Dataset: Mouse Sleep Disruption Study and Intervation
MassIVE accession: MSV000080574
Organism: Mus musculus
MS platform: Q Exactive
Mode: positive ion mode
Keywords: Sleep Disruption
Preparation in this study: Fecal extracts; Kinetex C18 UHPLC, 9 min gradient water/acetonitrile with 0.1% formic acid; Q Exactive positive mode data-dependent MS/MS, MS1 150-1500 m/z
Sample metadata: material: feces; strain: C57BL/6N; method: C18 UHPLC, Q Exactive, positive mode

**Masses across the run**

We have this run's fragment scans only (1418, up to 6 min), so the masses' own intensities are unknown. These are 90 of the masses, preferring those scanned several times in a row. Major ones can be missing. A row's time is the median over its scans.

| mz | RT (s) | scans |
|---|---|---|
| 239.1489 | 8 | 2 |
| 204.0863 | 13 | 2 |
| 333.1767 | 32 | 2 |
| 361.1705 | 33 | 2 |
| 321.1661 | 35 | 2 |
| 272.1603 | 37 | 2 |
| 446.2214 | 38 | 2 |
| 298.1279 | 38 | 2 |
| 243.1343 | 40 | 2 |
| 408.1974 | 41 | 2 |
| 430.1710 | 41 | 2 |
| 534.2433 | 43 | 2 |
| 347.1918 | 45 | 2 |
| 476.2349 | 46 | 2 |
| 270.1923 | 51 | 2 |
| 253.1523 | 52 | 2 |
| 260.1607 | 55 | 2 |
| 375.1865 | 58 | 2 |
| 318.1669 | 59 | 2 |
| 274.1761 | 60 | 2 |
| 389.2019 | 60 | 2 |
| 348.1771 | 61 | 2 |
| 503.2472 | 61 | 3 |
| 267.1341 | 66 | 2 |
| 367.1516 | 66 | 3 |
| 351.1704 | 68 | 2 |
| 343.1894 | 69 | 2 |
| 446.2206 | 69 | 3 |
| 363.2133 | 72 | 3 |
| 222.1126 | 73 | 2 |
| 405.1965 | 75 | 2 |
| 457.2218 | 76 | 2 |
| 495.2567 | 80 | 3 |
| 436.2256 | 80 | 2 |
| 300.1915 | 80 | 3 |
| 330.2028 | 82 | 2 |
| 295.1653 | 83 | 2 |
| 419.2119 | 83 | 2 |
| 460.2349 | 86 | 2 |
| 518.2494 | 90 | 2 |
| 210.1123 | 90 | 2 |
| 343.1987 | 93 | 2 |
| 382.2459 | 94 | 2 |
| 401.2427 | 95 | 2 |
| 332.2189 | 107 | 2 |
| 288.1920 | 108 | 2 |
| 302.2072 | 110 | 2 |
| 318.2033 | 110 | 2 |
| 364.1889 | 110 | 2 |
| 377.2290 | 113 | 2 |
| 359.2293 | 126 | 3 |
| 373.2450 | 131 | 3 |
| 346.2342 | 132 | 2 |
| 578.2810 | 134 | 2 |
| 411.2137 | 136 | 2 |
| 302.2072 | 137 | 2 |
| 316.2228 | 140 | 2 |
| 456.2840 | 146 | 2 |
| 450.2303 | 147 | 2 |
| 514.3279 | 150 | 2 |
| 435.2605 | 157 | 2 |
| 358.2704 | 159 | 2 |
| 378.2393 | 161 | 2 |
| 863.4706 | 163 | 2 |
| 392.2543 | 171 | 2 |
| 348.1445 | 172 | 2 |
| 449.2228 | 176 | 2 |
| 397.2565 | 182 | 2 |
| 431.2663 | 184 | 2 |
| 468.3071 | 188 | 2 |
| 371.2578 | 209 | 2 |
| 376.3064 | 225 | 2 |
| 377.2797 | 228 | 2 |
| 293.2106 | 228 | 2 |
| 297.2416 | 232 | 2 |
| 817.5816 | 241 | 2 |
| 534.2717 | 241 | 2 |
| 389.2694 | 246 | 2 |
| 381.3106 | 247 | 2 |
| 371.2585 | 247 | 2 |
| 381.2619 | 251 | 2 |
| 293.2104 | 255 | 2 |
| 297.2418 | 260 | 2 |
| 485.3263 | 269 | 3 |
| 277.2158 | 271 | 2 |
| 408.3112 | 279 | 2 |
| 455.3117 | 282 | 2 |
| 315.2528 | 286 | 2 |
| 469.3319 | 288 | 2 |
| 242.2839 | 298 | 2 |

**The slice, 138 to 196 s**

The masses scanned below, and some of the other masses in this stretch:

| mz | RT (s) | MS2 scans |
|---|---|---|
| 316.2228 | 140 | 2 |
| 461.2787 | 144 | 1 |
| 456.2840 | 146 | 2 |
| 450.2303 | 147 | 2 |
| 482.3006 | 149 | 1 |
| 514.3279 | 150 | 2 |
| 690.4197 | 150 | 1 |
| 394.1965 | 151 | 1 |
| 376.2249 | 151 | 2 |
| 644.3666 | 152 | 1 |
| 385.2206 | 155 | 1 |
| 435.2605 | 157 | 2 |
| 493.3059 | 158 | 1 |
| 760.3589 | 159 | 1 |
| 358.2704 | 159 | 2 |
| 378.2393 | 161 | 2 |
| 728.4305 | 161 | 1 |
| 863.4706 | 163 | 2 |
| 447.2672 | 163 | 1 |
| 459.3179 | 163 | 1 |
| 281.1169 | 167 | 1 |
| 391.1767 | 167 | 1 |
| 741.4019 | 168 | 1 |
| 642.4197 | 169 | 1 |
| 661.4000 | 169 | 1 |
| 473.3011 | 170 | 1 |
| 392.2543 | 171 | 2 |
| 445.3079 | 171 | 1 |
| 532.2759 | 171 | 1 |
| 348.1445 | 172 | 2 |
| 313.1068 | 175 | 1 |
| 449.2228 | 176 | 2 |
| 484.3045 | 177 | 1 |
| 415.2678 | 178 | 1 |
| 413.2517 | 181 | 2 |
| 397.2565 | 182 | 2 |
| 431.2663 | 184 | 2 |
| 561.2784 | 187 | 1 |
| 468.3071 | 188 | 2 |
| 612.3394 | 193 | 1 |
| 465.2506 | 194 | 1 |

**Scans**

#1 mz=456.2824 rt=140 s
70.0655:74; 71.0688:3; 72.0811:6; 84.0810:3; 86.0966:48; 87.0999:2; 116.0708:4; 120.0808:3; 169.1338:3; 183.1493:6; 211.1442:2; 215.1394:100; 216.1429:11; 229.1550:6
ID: Tentatively CC(N)C(=O)NC(C)C(=O)N1CCCC1C(=O)NC(C(=O)NC(C(=O)O)C(C)C)C(C)C or a related isomer (C21H37N5O6, [M+H]+). (p = 0.50).
Peak formulas, by exact mass: m/z 70.0655 C4H8N+; m/z 72.0811 C4H10N+; m/z 86.0966 C5H12N+; m/z 183.1493 C10H19N2O+; m/z 215.1394 C10H19N2O3+; m/z 229.1550 C11H21N2O3+

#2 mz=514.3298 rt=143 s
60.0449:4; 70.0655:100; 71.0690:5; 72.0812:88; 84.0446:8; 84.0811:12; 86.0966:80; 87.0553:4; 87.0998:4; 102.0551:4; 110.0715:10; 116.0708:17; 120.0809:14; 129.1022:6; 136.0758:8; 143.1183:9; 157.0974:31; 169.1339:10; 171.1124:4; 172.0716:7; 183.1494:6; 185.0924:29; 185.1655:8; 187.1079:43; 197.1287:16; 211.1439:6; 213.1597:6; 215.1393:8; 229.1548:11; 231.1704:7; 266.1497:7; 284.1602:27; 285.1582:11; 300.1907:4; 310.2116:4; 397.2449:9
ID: Low-mass fragments fit 172.0716 C6H10N3O3+, 143.1183 C7H15N2O+, 116.0708 C5H10NO2+, 86.0966 C5H12N+, 84.0811 C5H10N+, 84.0446 C4H6NO+, 72.0812 C4H10N+, 70.0655 C4H8N+. Commonly read as 86.0966 (leucine or isoleucine immonium), 70.0655 (proline immonium), though other structures fit. No confident formula. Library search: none.

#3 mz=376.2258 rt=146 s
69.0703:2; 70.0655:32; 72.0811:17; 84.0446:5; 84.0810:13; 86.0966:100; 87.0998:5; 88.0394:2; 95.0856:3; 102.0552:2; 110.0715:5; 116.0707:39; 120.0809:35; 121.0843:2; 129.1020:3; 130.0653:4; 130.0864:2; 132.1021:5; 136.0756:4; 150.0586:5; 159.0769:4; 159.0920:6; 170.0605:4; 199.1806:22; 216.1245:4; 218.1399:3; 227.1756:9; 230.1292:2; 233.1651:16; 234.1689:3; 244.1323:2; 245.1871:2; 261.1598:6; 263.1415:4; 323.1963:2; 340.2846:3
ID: Tentatively Leu-Phe-Pro, CC(C)CC(N)C(=O)NC(Cc1ccccc1)C(=O)N1CCCC1C(=O)O or a related isomer (C20H29N3O4, [M+H]+). (p = 0.52).
Peak formulas, by exact mass: m/z 70.0655 C4H8N+; m/z 72.0811 C4H10N+; m/z 84.0446 C4H6NO+; m/z 84.0810 C5H10N+; m/z 86.0966 C5H12N+; m/z 110.0715 C5H8N3+; m/z 116.0707 C5H10NO2+; m/z 130.0653 C9H8N+; m/z 132.1021 C6H14NO2+; m/z 159.0769 C6H11N2O3+; m/z 159.0920 C10H11N2+; m/z 199.1806 C11H23N2O+; m/z 227.1756 C12H23N2O2+; m/z 233.1651 C14H21N2O+; m/z 261.1598 C15H21N2O2+
Possible structures for C20H29N3O4 [M+H]+ (probability): Leu-Phe-Pro, CC(C)CC(N)C(=O)NC(Cc1ccccc1)C(=O)N1CCCC1C(=O)O 0.24; Ile-Phe-Pro, CCC(C)C(N)C(=O)NC(Cc1ccccc1)C(=O)N1CCCC1C(=O)O 0.09; Phe-Leu-Pro, CC(C)CC(NC(=O)C(N)Cc1ccccc1)C(=O)N1CCCC1C(=O)O 0.04; Phe-Ile-Pro, CCC(C)C(NC(=O)C(N)Cc1ccccc1)C(=O)N1CCCC1C(=O)O 0.04; none of these 0.59

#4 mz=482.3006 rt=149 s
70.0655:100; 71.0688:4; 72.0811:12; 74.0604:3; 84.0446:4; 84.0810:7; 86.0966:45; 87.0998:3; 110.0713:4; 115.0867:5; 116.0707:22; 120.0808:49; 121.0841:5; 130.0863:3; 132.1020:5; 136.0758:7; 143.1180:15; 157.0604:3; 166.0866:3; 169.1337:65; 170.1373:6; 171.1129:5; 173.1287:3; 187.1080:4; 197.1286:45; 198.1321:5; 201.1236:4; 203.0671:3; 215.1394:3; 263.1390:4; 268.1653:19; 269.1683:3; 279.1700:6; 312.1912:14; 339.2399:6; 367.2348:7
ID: Ion C23H40N5O6+, likely [M+H]+ of C23H39N5O6; structure open. This scan alone may not settle the call. (p = 0.87).
Peak formulas, by exact mass: m/z 70.0655 C4H8N+; m/z 72.0811 C4H10N+; m/z 84.0810 C5H10N+; m/z 86.0966 C5H12N+; m/z 110.0713 C5H8N3+; m/z 115.0867 C5H11N2O+; m/z 116.0707 C5H10NO2+; m/z 132.1020 C6H14NO2+; m/z 136.0758 C8H10NO+; m/z 143.1180 C7H15N2O+; m/z 169.1337 C9H17N2O+; m/z 171.1129 C8H15N2O2+; m/z 197.1286 C10H17N2O2+; m/z 263.1390 C14H19N2O3+; m/z 268.1653 C13H22N3O3+; m/z 279.1700 C15H23N2O3+; m/z 312.1912 C15H26N3O4+; m/z 339.2399 C17H31N4O3+; m/z 367.2348 C18H31N4O4+

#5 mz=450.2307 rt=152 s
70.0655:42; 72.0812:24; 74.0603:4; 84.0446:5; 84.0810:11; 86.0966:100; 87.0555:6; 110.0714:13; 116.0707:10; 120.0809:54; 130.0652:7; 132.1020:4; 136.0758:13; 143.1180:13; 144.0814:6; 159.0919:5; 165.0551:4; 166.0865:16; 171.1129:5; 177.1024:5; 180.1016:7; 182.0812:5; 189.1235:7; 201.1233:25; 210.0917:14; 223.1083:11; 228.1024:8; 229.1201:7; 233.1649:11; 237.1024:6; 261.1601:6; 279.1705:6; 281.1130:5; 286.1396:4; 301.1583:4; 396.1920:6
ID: Low-mass fragments fit 159.0919 C10H11N2+, 144.0814 C10H10N+, 130.0652 C9H8N+, 116.0707 C5H10NO2+, 87.0555 C3H7N2O+, 86.0966 C5H12N+, 84.0810 C5H10N+, 72.0812 C4H10N+, 70.0655 C4H8N+. Commonly read as 86.0966 (leucine or isoleucine immonium), 70.0655 (proline immonium), though other structures fit. No confident formula. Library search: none.

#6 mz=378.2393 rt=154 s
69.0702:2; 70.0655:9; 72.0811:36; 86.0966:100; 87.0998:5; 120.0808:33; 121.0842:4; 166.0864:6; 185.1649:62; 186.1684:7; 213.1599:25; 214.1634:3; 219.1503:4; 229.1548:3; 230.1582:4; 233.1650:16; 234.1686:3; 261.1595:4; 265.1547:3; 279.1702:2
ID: Ion C20H32N3O4+, likely [M+H]+ of C20H31N3O4; structure open. (p = 0.99). Class: Polypeptides.
Peak formulas, by exact mass: m/z 70.0655 C4H8N+; m/z 72.0811 C4H10N+; m/z 86.0966 C5H12N+; m/z 166.0864 C9H12NO2+; m/z 185.1649 C10H21N2O+; m/z 213.1599 C11H21N2O2+; m/z 233.1650 C14H21N2O+
Possible structures for C20H31N3O4 [M+H]+ (probability): Val-Leu-Phe, CC(C)CC(NC(=O)C(N)C(C)C)C(=O)NC(Cc1ccccc1)C(=O)O 0.19; Val-Ile-Phe, CCC(C)C(NC(=O)C(N)C(C)C)C(=O)NC(Cc1ccccc1)C(=O)O 0.08; none of these 0.73

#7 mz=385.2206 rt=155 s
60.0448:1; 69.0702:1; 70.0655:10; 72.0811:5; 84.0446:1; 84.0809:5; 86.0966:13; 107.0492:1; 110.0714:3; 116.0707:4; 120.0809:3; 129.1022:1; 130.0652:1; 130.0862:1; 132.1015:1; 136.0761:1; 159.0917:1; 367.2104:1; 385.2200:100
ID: Low-mass fragments fit 159.0917 C10H11N2+, 136.0761 C8H10NO+, 130.0652 C9H8N+, 116.0707 C5H10NO2+, 86.0966 C5H12N+, 84.0809 C5H10N+, 84.0446 C4H6NO+, 72.0811 C4H10N+, 70.0655 C4H8N+, 69.0702 C5H9+, 60.0448 C2H6NO+. Commonly read as 86.0966 (leucine or isoleucine immonium), 84.0809 (lysine or pipecolate immonium), 70.0655 (proline immonium), though other structures fit. Ranked ion formulas (unconfirmed): C16H29N6O5+, score 0.17. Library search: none.

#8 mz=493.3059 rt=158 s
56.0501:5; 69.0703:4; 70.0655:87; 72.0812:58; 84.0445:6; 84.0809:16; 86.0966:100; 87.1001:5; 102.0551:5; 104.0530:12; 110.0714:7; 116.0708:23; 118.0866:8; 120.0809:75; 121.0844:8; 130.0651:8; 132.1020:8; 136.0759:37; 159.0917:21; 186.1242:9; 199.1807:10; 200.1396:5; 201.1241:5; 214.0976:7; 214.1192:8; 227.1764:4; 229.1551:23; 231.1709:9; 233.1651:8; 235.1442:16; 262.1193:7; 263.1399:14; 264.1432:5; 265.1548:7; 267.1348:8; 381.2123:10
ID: Low-mass fragments fit 159.0917 C10H11N2+, 130.0651 C9H8N+, 118.0866 C5H12NO2+, 116.0708 C5H10NO2+, 102.0551 C4H8NO2+, 86.0966 C5H12N+, 84.0809 C5H10N+, 84.0445 C4H6NO+, 72.0812 C4H10N+, 70.0655 C4H8N+, 56.0501 C3H6N+. Commonly read as 159.0917 (tryptophan immonium), 86.0966 (leucine or isoleucine immonium), 84.0809 (lysine or pipecolate immonium), though other structures fit. Ranked ion formulas (unconfirmed): C30H41N2O4+, score 0.34. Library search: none.

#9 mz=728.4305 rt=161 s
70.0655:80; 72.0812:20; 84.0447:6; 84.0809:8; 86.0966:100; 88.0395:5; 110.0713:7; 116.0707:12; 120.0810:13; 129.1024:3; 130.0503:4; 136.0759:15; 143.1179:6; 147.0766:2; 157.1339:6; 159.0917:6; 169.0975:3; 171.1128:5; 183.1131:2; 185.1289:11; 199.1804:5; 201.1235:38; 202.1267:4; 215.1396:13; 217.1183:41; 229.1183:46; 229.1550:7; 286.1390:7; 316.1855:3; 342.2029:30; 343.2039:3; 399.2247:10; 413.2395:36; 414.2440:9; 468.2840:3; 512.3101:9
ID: Low-mass fragments fit 159.0917 C10H11N2+, 157.1339 C8H17N2O+, 116.0707 C5H10NO2+, 88.0395 C3H6NO2+, 86.0966 C5H12N+, 84.0809 C5H10N+, 84.0447 C4H6NO+, 72.0812 C4H10N+, 70.0655 C4H8N+. Commonly read as 86.0966 (leucine or isoleucine immonium), 70.0655 (proline immonium), though other structures fit. No confident formula. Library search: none.

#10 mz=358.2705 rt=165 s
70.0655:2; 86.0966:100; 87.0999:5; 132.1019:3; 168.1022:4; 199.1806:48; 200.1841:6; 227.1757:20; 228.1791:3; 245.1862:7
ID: Ion C18H36N3O4+, likely [M+H]+ of C18H35N3O4; structure open. (p = 0.99).
Peak formulas, by exact mass: m/z 86.0966 C5H12N+; m/z 168.1022 C9H14NO2+; m/z 199.1806 C11H23N2O+; m/z 227.1757 C12H23N2O2+; m/z 245.1862 C12H25N2O3+
Possible structures for C18H35N3O4 [M+H]+ (probability): Leu-leu-leu, CC(C)CC(N)C(=O)NC(CC(C)C)C(=O)NC(CC(C)C)C(=O)O 0.15; Ile-Ile-Ile, CCC(C)C(N)C(=O)NC(C(=O)NC(C(=O)O)C(C)CC)C(C)CC 0.04; none of these 0.81

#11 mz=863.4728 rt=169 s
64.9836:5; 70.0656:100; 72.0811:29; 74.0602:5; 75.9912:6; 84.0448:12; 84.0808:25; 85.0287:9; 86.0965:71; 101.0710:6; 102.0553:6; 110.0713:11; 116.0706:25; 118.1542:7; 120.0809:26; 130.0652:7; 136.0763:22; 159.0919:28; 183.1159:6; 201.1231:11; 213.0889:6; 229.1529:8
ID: Low-mass fragments fit 159.0919 C10H11N2+, 136.0763 C8H10NO+, 130.0652 C9H8N+, 116.0706 C5H10NO2+, 102.0553 C4H8NO2+, 101.0710 C4H9N2O+, 86.0965 C5H12N+, 85.0287 C4H5O2+, 84.0808 C5H10N+, 84.0448 C4H6NO+, 74.0602 C3H8NO+, 72.0811 C4H10N+, 70.0656 C4H8N+. Commonly read as 159.0919 (tryptophan immonium), 136.0763 (tyrosine immonium), 86.0965 (leucine or isoleucine immonium), though other structures fit. No confident formula. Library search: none.

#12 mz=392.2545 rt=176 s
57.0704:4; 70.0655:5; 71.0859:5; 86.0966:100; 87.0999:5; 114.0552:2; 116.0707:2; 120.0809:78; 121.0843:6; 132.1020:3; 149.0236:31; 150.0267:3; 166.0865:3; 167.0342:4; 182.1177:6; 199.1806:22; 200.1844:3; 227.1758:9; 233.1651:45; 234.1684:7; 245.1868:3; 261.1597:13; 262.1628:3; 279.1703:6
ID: Ion C21H34N3O4+, likely [M+H]+ of C21H33N3O4; structure open. (p = 0.99).
Peak formulas, by exact mass: m/z 70.0655 C4H8N+; m/z 71.0859 C5H11+; m/z 86.0966 C5H12N+; m/z 149.0236 C8H5O3+; m/z 182.1177 C10H16NO2+; m/z 199.1806 C11H23N2O+; m/z 227.1758 C12H23N2O2+; m/z 233.1651 C14H21N2O+; m/z 261.1597 C15H21N2O2+; m/z 279.1703 C15H23N2O3+
Possible structures for C21H33N3O4 [M+H]+ (probability): Ile-Phe-Ile, CCC(C)C(N)C(=O)NC(Cc1ccccc1)C(=O)NC(C(=O)O)C(C)CC 0.09; Leu-Phe-Ile, CCC(C)C(NC(=O)C(Cc1ccccc1)NC(=O)C(N)CC(C)C)C(=O)O 0.07; Leu-Phe-Leu, CC(C)CC(N)C(=O)NC(Cc1ccccc1)C(=O)NC(CC(C)C)C(=O)O 0.05; Ile-Phe-Leu, CCC(C)C(N)C(=O)NC(Cc1ccccc1)C(=O)NC(CC(C)C)C(=O)O 0.03; none of these 0.76

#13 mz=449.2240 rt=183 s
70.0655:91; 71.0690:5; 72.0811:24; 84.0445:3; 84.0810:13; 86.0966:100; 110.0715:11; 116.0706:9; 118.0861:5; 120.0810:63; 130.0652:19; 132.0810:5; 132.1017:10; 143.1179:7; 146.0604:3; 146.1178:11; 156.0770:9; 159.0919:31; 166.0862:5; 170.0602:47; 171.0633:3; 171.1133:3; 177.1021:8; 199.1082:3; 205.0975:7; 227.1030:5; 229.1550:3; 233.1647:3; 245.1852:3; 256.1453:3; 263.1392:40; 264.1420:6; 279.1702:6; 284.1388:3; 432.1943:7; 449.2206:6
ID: Ion C22H33N4O4S+, likely [M+H]+ of C22H32N4O4S; structure open. This scan alone may not settle the call. (p = 0.77).
Peak formulas, by exact mass: m/z 70.0655 C4H8N+; m/z 72.0811 C4H10N+; m/z 84.0810 C5H10N+; m/z 86.0966 C5H12N+; m/z 110.0715 C5H8N3+; m/z 116.0706 C5H10NO2+; m/z 118.0861 C5H12NO2+; m/z 130.0652 C9H8N+; m/z 132.0810 C9H10N+; m/z 132.1017 C6H14NO2+; m/z 143.1179 C7H15N2O+; m/z 146.1178 C7H16NO2+; m/z 156.0770 C6H10N3O2+; m/z 159.0919 C10H11N2+; m/z 166.0862 C9H12NO2+; m/z 177.1021 C10H13N2O+; m/z 205.0975 C11H13N2O2+; m/z 227.1030 C10H15N2O4+; m/z 263.1392 C14H19N2O3+; m/z 279.1702 C15H23N2O3+; m/z 432.1943 C22H30N3O4S+; m/z 449.2206 precursor

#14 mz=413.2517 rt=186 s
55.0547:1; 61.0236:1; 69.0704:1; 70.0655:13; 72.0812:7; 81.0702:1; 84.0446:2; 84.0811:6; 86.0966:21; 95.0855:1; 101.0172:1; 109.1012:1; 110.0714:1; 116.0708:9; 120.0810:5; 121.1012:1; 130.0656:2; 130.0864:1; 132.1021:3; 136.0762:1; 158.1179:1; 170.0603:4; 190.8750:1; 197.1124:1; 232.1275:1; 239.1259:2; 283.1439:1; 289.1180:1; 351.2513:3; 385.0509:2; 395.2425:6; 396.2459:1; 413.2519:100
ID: Mass differences fit H2O to 395.2425. Low-mass fragments fit 130.0656 C9H8N+, 116.0708 C5H10NO2+, 86.0966 C5H12N+, 84.0811 C5H10N+, 84.0446 C4H6NO+, 81.0702 C6H9+, 72.0812 C4H10N+, 70.0655 C4H8N+. Commonly read as 86.0966 (leucine or isoleucine immonium), 84.0811 (lysine or pipecolate immonium), 70.0655 (proline immonium), though other structures fit. No confident formula. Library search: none.

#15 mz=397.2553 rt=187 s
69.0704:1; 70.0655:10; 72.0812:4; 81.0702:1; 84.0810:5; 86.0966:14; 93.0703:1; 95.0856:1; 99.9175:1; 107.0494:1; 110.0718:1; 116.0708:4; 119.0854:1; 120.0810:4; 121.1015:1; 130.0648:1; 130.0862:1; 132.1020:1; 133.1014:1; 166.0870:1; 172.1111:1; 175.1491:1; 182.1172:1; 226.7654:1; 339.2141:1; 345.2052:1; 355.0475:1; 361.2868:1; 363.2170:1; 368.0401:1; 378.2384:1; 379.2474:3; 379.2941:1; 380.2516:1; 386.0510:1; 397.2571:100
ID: Low-mass fragments fit 133.1014 C10H13+, 119.0854 C9H11+, 116.0708 C5H10NO2+, 107.0494 C7H7O+, 95.0856 C7H11+, 93.0703 C7H9+, 86.0966 C5H12N+, 84.0810 C5H10N+, 72.0812 C4H10N+, 70.0655 C4H8N+. Commonly read as 86.0966 (leucine or isoleucine immonium), 84.0810 (lysine or pipecolate immonium), 70.0655 (proline immonium), though other structures fit. No confident formula. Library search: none.

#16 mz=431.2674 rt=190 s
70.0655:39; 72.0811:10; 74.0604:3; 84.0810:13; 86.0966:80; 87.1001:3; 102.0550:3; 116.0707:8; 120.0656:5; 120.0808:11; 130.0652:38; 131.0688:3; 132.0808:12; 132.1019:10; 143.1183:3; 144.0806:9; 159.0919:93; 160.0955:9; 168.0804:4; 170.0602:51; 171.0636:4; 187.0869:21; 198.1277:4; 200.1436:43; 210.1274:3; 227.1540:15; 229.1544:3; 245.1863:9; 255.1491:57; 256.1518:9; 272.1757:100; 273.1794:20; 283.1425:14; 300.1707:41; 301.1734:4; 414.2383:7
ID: Tentatively CCC(C)C(NC(=O)C(N)Cc1c[nH]c2ccccc12)C(=O)NC(CC(C)C)C(=O)O or a related isomer (C23H34N4O4, [M+H]+). (p = 0.52).
Peak formulas, by exact mass: m/z 70.0655 C4H8N+; m/z 72.0811 C4H10N+; m/z 84.0810 C5H10N+; m/z 86.0966 C5H12N+; m/z 116.0707 C5H10NO2+; m/z 130.0652 C9H8N+; m/z 132.0808 C9H10N+; m/z 132.1019 C6H14NO2+; m/z 144.0806 C10H10N+; m/z 159.0919 C10H11N2+; m/z 168.0804 C12H10N+; m/z 170.0602 C11H8NO+; m/z 187.0869 C11H11N2O+; m/z 200.1436 C14H18N+; m/z 227.1540 C15H19N2+; m/z 245.1863 C12H25N2O3+; m/z 255.1491 C16H19N2O+; m/z 272.1757 C16H22N3O+; m/z 300.1707 C17H22N3O2+; m/z 414.2383 C23H32N3O4+
Possible structures for C23H34N4O4 [M+H]+ (probability): CCC(C)C(NC(=O)C(N)Cc1c[nH]c2ccccc12)C(=O)NC(CC(C)C)C(=O)O 0.13; CCC(C)C(NC(=O)C(CC(C)C)NC(=O)C(N)Cc1c[nH]c2ccccc12)C(=O)O 0.11; CCC(C)C(NC(=O)C(NC(=O)C(N)Cc1c[nH]c2ccccc12)C(C)CC)C(=O)O 0.09; CC(C)CC(NC(=O)C(CC(C)C)NC(=O)C(N)Cc1c[nH]c2ccccc12)C(=O)O 0.09; none of these 0.58

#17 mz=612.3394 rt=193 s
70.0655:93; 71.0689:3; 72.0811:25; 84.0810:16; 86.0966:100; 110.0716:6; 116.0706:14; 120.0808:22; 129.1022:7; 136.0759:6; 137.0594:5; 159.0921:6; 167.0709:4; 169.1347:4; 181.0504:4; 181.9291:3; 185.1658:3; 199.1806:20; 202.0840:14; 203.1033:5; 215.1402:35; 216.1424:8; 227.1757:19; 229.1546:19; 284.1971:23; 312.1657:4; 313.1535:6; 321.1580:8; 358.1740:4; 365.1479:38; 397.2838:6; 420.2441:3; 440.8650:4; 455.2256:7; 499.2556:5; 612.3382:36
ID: Ion C30H47N5NaO7+, likely [M+Na]+ of C30H47N5O7; structure open. (p = 0.81). Class: Polypeptides. This ion alone may not settle the call.
Peak formulas, by exact mass: m/z 70.0655 C4H8N+; m/z 72.0811 C4H10N+; m/z 84.0810 C5H10N+; m/z 86.0966 C5H12N+; m/z 110.0716 C5H8N3+; m/z 116.0706 C5H10NO2+; m/z 129.1022 C6H13N2O+; m/z 136.0759 C8H10NO+; m/z 137.0594 C8H9O2+; m/z 159.0921 C10H11N2+; m/z 167.0709 C9H11O3+; m/z 169.1347 C9H17N2O+; m/z 199.1806 C11H23N2O+; m/z 202.0840 C10H13NNaO2+; m/z 227.1757 C12H23N2O2+; m/z 229.1546 C11H21N2O3+; m/z 455.2256 C22H32N4NaO5+; m/z 612.3382 precursor

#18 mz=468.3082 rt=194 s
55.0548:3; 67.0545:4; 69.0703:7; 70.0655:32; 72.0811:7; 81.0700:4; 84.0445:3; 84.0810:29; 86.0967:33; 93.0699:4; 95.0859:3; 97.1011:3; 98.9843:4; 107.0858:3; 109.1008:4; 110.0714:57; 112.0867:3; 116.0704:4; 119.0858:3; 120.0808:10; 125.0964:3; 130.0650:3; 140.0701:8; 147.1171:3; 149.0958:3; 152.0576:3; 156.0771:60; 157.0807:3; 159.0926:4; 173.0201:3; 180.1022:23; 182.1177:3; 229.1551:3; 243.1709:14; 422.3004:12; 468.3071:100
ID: Ion formula probably C24H42N3O6+. This scan alone may not settle the call. (p = 0.67).
Peak formulas, by exact mass: m/z 55.0548 C4H7+; m/z 67.0545 C5H7+; m/z 69.0703 C5H9+; m/z 70.0655 C4H8N+; m/z 72.0811 C4H10N+; m/z 81.0700 C6H9+; m/z 84.0445 C4H6NO+; m/z 84.0810 C5H10N+; m/z 86.0967 C5H12N+; m/z 93.0699 C7H9+; m/z 95.0859 C7H11+; m/z 97.1011 C7H13+; m/z 107.0858 C8H11+; m/z 109.1008 C8H13+; m/z 110.0714 C5H8N3+; m/z 112.0867 C5H10N3+; m/z 116.0704 C5H10NO2+; m/z 119.0858 C9H11+; m/z 125.0964 C8H13O+; m/z 130.0650 C9H8N+; m/z 140.0701 C7H10NO2+; m/z 147.1171 C11H15+; m/z 149.0958 C10H13O+; m/z 156.0771 C6H10N3O2+; m/z 159.0926 C10H11N2+; m/z 173.0201 C5H5N2O5+; m/z 180.1022 C10H14NO2+; m/z 182.1177 C10H16NO2+; m/z 229.1551 C11H21N2O3+; m/z 243.1709 C12H23N2O3+; m/z 422.3004 C23H40N3O4+; m/z 468.3071 precursor

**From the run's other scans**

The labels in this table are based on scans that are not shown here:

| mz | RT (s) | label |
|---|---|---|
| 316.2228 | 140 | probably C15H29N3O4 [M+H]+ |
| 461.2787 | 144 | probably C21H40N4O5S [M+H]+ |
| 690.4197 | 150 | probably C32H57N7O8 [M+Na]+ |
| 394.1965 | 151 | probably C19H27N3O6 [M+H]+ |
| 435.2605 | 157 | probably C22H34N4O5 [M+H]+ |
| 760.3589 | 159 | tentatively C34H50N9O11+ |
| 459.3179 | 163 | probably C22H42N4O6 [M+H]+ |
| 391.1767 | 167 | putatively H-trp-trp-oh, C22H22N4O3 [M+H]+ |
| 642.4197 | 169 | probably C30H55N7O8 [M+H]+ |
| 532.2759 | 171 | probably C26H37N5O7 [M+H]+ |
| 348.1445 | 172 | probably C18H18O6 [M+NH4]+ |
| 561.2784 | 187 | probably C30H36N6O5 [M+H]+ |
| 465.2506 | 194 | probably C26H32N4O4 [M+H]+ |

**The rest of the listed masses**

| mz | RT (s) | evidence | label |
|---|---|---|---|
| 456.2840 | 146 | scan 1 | tentatively CC(N)C(=O)NC(C)C(=O)N1CCCC1C(=O)NC(C(=O)NC(C(=O)O)C(C)C)C(C)C or an isomer, C21H37N5O6 [M+H]+ |
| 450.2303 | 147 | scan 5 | not assigned |
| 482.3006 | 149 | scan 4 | probably C23H39N5O6 [M+H]+ |
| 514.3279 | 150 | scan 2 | not assigned |
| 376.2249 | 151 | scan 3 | tentatively Leu-Phe-Pro or an isomer, C20H29N3O4 [M+H]+ |
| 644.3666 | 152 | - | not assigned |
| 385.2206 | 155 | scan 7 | not assigned |
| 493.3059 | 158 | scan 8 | not assigned |
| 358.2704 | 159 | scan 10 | probably C18H35N3O4 [M+H]+ |
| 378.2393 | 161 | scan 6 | probably C20H31N3O4 [M+H]+ |
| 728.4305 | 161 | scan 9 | not assigned |
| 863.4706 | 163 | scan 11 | not assigned |
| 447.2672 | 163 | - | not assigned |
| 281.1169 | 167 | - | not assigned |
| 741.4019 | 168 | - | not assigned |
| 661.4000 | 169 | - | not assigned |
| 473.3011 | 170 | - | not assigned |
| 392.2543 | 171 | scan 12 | probably C21H33N3O4 [M+H]+ |
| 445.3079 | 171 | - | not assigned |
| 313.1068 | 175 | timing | probably [M+H-H2O]+ of the molecule that gives 348.1445 (C18H18O6) |
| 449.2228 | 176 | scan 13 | probably C22H32N4O4S [M+H]+ |
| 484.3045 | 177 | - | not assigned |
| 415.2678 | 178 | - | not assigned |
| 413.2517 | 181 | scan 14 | not assigned |
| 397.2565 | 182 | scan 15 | not assigned |
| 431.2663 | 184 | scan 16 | tentatively CCC(C)C(NC(=O)C(N)Cc1c[nH]c2ccccc12)C(=O)NC(CC(C)C)C(=O)O or an isomer, C23H34N4O4 [M+H]+ |
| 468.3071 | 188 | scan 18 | tentatively C24H42N3O6+ |
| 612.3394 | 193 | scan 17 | probably C30H47N5O7 [M+Na]+ |

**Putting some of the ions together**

- At 172 s, 2 masses probably come from one molecule, C18H18O6: 348.1445 [M+NH4]+ and 313.1068 [M+H-H2O]+.